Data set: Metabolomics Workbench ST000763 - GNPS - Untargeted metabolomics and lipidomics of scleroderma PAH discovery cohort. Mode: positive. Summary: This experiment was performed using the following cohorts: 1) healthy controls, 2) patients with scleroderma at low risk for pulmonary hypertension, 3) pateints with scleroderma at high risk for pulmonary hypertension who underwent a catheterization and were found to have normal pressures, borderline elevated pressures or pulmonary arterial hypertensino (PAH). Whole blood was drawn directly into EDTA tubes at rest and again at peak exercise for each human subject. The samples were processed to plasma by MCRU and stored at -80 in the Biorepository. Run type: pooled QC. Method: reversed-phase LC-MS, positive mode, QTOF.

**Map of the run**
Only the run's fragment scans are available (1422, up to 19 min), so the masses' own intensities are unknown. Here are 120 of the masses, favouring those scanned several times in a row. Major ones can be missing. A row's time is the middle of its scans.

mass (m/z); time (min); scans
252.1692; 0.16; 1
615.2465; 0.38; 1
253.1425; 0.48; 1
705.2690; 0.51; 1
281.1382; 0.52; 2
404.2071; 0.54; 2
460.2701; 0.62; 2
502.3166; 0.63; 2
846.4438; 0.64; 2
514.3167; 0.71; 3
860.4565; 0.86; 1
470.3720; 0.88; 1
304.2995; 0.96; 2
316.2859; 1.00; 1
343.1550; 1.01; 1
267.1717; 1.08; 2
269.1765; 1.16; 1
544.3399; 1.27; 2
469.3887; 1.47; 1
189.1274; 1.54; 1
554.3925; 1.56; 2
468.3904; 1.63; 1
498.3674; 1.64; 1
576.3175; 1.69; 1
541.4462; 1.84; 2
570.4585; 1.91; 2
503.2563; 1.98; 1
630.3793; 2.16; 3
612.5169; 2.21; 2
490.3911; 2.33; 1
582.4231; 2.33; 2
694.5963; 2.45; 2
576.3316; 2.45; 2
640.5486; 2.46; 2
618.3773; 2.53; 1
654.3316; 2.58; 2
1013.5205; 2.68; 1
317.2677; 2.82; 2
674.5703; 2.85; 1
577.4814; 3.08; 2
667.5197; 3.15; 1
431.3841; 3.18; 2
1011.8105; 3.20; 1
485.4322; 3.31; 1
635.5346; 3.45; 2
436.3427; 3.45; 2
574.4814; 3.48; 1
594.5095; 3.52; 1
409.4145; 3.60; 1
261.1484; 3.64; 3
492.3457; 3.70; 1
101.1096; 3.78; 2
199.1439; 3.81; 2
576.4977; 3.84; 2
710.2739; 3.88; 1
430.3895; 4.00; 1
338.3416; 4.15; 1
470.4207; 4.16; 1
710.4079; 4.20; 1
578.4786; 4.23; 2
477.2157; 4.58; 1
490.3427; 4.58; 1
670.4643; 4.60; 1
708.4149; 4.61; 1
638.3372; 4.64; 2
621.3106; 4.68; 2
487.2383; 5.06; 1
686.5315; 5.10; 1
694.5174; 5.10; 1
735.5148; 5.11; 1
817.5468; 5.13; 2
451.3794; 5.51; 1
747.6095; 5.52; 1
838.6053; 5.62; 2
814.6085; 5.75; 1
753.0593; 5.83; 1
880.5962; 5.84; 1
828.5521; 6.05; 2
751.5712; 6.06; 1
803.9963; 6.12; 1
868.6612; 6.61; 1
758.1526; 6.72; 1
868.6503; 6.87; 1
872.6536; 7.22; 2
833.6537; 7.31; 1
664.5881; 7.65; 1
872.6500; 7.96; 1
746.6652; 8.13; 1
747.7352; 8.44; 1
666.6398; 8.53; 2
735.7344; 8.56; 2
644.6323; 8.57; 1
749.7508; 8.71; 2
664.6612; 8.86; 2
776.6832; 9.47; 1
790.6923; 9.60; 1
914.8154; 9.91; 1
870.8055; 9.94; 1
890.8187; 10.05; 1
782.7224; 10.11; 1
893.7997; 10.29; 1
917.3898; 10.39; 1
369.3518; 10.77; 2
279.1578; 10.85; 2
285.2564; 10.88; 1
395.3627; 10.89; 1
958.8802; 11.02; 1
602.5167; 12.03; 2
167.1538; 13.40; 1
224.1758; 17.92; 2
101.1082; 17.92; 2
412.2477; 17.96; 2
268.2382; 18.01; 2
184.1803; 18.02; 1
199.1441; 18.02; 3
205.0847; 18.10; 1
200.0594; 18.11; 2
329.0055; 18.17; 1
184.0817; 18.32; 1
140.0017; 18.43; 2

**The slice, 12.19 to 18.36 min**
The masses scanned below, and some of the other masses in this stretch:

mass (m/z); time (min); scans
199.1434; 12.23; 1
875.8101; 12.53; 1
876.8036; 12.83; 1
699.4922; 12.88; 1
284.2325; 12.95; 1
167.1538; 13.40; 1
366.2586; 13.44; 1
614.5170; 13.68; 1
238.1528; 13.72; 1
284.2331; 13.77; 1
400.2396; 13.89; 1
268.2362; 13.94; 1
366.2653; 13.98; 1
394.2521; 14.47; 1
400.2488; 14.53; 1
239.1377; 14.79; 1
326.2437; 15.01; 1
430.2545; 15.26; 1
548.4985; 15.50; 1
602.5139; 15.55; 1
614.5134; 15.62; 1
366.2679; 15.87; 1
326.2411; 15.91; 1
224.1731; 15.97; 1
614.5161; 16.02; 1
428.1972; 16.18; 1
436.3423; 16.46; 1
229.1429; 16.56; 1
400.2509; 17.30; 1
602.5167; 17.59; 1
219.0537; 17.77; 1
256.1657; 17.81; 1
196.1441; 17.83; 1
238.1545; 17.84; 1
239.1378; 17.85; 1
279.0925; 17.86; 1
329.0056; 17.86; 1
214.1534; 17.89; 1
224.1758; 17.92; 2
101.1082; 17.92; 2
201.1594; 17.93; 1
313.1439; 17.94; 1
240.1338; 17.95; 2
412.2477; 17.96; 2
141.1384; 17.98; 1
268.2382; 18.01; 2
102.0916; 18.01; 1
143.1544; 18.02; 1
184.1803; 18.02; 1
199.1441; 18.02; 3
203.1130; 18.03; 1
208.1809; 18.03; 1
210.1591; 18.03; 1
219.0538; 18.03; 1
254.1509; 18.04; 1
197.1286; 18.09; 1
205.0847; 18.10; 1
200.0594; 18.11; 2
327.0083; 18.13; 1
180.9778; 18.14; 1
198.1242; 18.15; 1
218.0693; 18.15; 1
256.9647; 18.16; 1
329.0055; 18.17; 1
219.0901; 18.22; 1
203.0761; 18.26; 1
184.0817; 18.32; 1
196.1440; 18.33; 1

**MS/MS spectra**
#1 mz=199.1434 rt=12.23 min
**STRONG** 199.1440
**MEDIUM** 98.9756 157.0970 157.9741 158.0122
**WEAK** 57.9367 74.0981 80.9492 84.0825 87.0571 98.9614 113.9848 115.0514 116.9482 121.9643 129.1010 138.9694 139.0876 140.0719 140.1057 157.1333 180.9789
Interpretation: Best ion formula, uncertain: C10H19N2O2+. This spectrum alone may not be enough to confirm it.

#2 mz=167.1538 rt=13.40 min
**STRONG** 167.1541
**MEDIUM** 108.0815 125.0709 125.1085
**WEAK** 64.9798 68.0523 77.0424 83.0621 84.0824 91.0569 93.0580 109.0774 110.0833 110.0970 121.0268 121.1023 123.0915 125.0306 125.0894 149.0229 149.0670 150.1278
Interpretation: Best ion formula, uncertain: C10H19N2+. This spectrum alone may not be enough to confirm it.
Assigned peaks:
108.0815 = C7H10N+
110.0970 = C7H12N+
121.1023 = C9H13+
123.0915 = C7H11N2+
125.1085 = C7H13N2+
150.1278 = C10H16N+
167.1541 = C10H19N2+ precursor

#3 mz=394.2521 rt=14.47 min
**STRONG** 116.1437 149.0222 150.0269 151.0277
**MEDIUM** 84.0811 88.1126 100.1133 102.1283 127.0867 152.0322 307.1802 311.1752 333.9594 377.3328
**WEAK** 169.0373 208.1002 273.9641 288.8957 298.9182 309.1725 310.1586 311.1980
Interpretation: Fragments with one fitting formula: 116.1437 C7H18N+, 102.1283 C6H16N+, 88.1126 C5H14N+, 84.0811 C5H10N+. Possible markers: 84.0811 (lysine or pipecolate immonium).

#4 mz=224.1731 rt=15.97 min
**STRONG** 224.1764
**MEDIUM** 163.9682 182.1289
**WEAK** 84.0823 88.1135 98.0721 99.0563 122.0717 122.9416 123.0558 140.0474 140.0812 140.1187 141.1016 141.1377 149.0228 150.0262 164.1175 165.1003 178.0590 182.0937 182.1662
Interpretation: Mass differences fit C3H9N to 165.1003.

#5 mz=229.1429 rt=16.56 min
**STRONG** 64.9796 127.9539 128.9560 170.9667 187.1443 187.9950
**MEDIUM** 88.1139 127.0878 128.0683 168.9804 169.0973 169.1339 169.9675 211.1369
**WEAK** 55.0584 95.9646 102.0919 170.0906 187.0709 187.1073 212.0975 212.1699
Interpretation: Best ion formula, uncertain: C12H21O4+. This spectrum alone may not be enough to confirm it.

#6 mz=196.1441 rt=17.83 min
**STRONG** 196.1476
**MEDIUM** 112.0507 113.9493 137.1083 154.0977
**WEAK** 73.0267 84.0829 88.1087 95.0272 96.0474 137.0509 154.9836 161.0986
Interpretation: Mass differences fit C3H6 to 154.0977. Fragments with one fitting formula: 154.0977 C7H12N3O+, 137.1083 C8H13N2+, 112.0507 C4H6N3O+.

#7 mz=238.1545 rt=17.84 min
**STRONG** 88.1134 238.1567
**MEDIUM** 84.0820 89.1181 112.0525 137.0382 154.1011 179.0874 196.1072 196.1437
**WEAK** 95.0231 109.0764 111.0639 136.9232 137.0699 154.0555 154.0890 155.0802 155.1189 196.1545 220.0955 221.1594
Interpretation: Best ion formula, uncertain: C12H20N3O2+. Another ion of the same compound would help confirm this.

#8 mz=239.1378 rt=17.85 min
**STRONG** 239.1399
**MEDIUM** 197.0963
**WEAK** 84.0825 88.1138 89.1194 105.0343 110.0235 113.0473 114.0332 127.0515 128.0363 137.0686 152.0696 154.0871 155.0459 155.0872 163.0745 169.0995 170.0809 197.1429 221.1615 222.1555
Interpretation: Fragments with one fitting formula: 110.0235 C5H4NO2+.

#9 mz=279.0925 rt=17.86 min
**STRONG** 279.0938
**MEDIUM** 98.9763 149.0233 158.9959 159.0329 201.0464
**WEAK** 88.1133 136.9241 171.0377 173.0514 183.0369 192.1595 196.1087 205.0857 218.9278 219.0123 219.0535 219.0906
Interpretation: [M+H]+ of C18H15OP: Triphenylphosphine oxide, O=P(c1ccccc1)(c1ccccc1)c1ccccc1, or an isomer much like it.

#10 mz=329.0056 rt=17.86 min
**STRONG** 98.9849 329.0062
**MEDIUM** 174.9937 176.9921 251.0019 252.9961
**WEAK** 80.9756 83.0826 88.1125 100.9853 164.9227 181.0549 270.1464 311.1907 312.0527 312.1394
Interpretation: Best ion formula, uncertain: C9H19Cl3O4P+. What was isolated is the M+2 isotope of that ion.

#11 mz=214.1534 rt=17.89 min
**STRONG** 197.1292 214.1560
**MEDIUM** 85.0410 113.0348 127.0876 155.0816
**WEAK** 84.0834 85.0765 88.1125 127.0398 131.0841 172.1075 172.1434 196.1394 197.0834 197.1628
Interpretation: Best ion formula, uncertain: C10H20N3O2+.
Assigned peaks:
113.0348 = C4H5N2O2+
127.0876 = C6H11N2O+
155.0816 = C7H11N2O2+
172.1075 = C7H14N3O2+
197.1292 = C10H17N2O2+
214.1560 = C10H20N3O2+ precursor

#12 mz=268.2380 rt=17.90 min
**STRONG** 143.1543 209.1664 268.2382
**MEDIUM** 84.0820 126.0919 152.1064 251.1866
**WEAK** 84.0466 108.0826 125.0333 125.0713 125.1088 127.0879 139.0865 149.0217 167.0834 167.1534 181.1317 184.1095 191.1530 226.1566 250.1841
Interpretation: Best ion formula, uncertain: C15H30N3O+. Another ion of the same compound would help confirm this.

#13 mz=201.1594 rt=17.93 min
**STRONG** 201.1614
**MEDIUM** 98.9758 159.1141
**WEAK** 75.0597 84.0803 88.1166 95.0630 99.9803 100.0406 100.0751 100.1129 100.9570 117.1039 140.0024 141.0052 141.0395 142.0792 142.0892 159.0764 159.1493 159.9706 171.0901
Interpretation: Best ion formula, uncertain: C10H21N2O2+. This spectrum alone may not be enough to confirm it.

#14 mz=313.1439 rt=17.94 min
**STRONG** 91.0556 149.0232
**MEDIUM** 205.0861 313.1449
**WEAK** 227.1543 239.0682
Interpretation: [M+H]+ of C19H20O4; probably Benzyl butyl phthalate, CCCCOC(=O)c1ccccc1C(=O)OCc1ccccc1 or a near isomer. Likely class: Benzene and substituted derivatives. A better scan would help confirm this.
Assigned peaks:
149.0232 = C8H5O3+
205.0861 = C12H13O3+
313.1449 = C19H21O4+ precursor

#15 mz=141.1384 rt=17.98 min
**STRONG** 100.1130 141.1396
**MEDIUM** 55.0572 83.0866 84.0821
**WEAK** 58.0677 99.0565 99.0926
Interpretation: Best ion formula, uncertain: C8H17N2+.
Assigned peaks:
83.0866 = C6H11+
99.0926 = C5H11N2+
100.1130 = C6H14N+
141.1396 = C8H17N2+ precursor

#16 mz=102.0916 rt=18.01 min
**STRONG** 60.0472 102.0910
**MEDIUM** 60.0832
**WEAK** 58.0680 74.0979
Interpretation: Best ion formula, uncertain: C5H12NO+.

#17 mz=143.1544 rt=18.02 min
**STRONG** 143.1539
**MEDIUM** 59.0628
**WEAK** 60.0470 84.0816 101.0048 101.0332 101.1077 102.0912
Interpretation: C8H19N2+; most likely C8H18N2 as [M+H]+. No structure assigned. Likely class: Organonitrogen compounds.
Assigned peaks:
84.0816 = C5H10N+
101.1077 = C5H13N2+
143.1539 = C8H19N2+ precursor
Candidates for C8H18N2 [M+H]+, with the chance of each:
N,N'-di(propan-2-yl)ethene-1,2-diamine, CC(C)NC=CNC(C)C: 0.06
N,N'-di(propan-2-yl)ethanimidamide, CC(=NC(C)C)NC(C)C: 0.06
none of these: 0.88

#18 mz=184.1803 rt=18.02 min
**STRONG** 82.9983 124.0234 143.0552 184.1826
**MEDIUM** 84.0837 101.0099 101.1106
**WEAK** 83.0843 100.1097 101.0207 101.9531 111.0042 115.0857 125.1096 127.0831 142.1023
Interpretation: Best ion formula, uncertain: C10H22N3+. Another ion of the same compound would help confirm this. Much of the strong signal is not assigned to this ion.

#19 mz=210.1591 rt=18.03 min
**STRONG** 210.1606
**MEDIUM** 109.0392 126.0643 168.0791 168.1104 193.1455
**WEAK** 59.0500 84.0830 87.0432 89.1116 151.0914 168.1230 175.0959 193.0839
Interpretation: Best ion formula, uncertain: C11H20N3O+. A better scan would help confirm this.

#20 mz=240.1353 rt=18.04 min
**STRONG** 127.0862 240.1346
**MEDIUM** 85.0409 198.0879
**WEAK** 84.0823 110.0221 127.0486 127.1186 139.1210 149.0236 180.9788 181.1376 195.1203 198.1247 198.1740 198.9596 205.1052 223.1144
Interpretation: Mass differences fit C2H2O to 198.1247, C3H6 to 198.0879.

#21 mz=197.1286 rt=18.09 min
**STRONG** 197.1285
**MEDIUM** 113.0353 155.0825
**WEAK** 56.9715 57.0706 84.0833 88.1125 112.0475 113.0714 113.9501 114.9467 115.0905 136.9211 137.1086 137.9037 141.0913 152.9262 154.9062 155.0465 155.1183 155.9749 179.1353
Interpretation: C10H17N2O2+; most likely C10H16N2O2 as [M+H]+. No structure assigned. A better scan would help confirm this.
Assigned peaks:
57.0706 = C4H9+
113.0353 = C4H5N2O2+
113.0714 = C5H9N2O+
141.0913 = C8H13O2+
155.0825 = C7H11N2O2+
155.1183 = C8H15N2O+
197.1285 = C10H17N2O2+ precursor

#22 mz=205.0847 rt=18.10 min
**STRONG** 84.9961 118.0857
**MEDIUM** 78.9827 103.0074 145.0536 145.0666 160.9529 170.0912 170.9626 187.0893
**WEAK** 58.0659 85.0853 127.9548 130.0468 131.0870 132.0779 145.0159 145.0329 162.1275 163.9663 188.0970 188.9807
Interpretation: Likely calcium adduct ion: CaC6H17N2O3+. A better scan would help confirm this.

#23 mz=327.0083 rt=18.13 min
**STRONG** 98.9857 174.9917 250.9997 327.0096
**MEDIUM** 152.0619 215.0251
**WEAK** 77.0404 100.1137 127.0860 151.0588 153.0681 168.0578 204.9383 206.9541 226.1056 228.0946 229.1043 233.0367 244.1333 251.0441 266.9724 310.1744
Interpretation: Best ion formula, uncertain: C9H19Cl3O4P+. A better scan would help confirm this.

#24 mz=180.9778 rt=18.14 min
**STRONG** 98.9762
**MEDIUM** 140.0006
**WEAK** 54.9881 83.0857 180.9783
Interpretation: Likely inorganic or metal-containing ion.

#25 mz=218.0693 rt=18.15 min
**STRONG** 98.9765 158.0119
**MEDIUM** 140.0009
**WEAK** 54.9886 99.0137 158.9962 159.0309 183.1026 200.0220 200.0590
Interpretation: Likely calcium adduct ion: CaC7H16NO4+.

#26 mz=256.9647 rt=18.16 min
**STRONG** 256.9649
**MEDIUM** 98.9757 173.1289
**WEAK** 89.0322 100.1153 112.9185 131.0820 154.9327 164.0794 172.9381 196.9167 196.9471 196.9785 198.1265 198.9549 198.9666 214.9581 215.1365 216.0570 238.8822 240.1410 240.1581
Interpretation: Likely inorganic or metal-containing ion.

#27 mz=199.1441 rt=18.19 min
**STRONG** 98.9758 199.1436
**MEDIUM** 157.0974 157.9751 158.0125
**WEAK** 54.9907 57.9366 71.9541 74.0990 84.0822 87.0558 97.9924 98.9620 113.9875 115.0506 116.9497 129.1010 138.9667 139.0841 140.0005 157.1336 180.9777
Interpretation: Mass differences fit C2H2O to 157.1336, C3H6 to 157.0974. Fragments with one fitting formula: 115.0506 C4H7N2O2+, 87.0558 C3H7N2O+.

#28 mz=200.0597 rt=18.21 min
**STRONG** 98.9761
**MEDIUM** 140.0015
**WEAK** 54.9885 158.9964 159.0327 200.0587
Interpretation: Likely calcium adduct ion: CaC7H14NO3+.

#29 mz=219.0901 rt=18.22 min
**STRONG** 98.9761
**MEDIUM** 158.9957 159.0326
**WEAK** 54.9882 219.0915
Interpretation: Likely metal adduct ion.

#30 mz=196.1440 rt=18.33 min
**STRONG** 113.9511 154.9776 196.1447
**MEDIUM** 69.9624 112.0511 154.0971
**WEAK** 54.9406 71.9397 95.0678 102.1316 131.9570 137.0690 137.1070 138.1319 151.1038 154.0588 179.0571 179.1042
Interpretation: Best ion formula, uncertain: C10H18N3O+. Another ion of the same compound would help confirm this.

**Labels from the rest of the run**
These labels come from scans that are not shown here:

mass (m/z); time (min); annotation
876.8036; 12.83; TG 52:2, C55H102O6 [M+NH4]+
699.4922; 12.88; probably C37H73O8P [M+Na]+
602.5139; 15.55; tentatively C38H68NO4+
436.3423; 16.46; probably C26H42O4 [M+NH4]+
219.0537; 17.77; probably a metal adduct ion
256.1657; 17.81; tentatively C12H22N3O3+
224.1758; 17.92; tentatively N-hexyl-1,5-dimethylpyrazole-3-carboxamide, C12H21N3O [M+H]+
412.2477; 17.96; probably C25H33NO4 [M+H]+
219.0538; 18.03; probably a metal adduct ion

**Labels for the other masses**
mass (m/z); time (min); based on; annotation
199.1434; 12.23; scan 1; tentatively C10H19N2O2+
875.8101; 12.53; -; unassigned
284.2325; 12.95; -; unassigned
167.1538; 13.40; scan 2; tentatively C10H19N2+
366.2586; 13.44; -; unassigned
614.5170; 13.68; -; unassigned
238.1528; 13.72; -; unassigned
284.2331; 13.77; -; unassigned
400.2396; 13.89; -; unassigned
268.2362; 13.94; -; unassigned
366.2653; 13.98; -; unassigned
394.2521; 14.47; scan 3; unassigned
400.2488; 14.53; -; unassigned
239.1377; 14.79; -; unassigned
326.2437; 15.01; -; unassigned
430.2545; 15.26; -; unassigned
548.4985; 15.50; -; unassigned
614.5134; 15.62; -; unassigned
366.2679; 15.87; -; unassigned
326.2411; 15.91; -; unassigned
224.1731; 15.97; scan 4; unassigned
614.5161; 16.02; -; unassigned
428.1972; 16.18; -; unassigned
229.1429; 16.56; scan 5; tentatively C12H21O4+
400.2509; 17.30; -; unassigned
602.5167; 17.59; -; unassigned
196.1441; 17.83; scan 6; unassigned
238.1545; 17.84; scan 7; tentatively C12H20N3O2+
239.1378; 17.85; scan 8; unassigned
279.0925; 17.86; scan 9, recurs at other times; likely Triphenylphosphine oxide or an isomer, C18H15OP [M+H]+, usually a lab contaminant (perhaps background, or a peak's tail)
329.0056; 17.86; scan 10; perhaps an isotope peak of C9H19Cl3O4P+
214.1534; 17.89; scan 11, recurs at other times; tentatively C10H20N3O2+ (perhaps background, or a peak's tail)
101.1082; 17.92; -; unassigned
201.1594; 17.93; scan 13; tentatively C10H21N2O2+
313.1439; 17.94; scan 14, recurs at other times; likely Benzyl butyl phthalate or an isomer, C19H20O4 [M+H]+, usually a lab contaminant (perhaps background, or a peak's tail)
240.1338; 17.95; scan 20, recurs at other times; unassigned (perhaps background, or a peak's tail)
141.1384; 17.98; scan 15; tentatively C8H17N2+
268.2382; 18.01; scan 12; tentatively C15H30N3O+
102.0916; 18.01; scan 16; tentatively C5H12NO+
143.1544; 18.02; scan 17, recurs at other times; probably C8H18N2 [M+H]+ (perhaps background, or a peak's tail)
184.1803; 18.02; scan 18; tentatively C10H22N3+ (the spectrum may be mixed)
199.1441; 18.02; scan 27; unassigned
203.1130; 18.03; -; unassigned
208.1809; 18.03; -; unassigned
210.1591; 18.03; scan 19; tentatively C11H20N3O+
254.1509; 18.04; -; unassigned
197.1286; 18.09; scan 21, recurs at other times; probably C10H16N2O2 [M+H]+ (perhaps background, or a peak's tail)
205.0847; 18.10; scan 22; probably a calcium adduct ion
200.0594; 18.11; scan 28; probably a calcium adduct ion
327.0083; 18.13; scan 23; tentatively C9H19Cl3O4P+
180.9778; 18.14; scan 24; probably an inorganic or metal-containing ion
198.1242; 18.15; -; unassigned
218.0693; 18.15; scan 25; probably a calcium adduct ion
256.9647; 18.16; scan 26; probably an inorganic or metal-containing ion
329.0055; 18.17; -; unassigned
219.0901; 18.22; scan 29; probably a metal adduct ion
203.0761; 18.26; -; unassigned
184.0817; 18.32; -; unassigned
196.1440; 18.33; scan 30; tentatively C10H18N3O+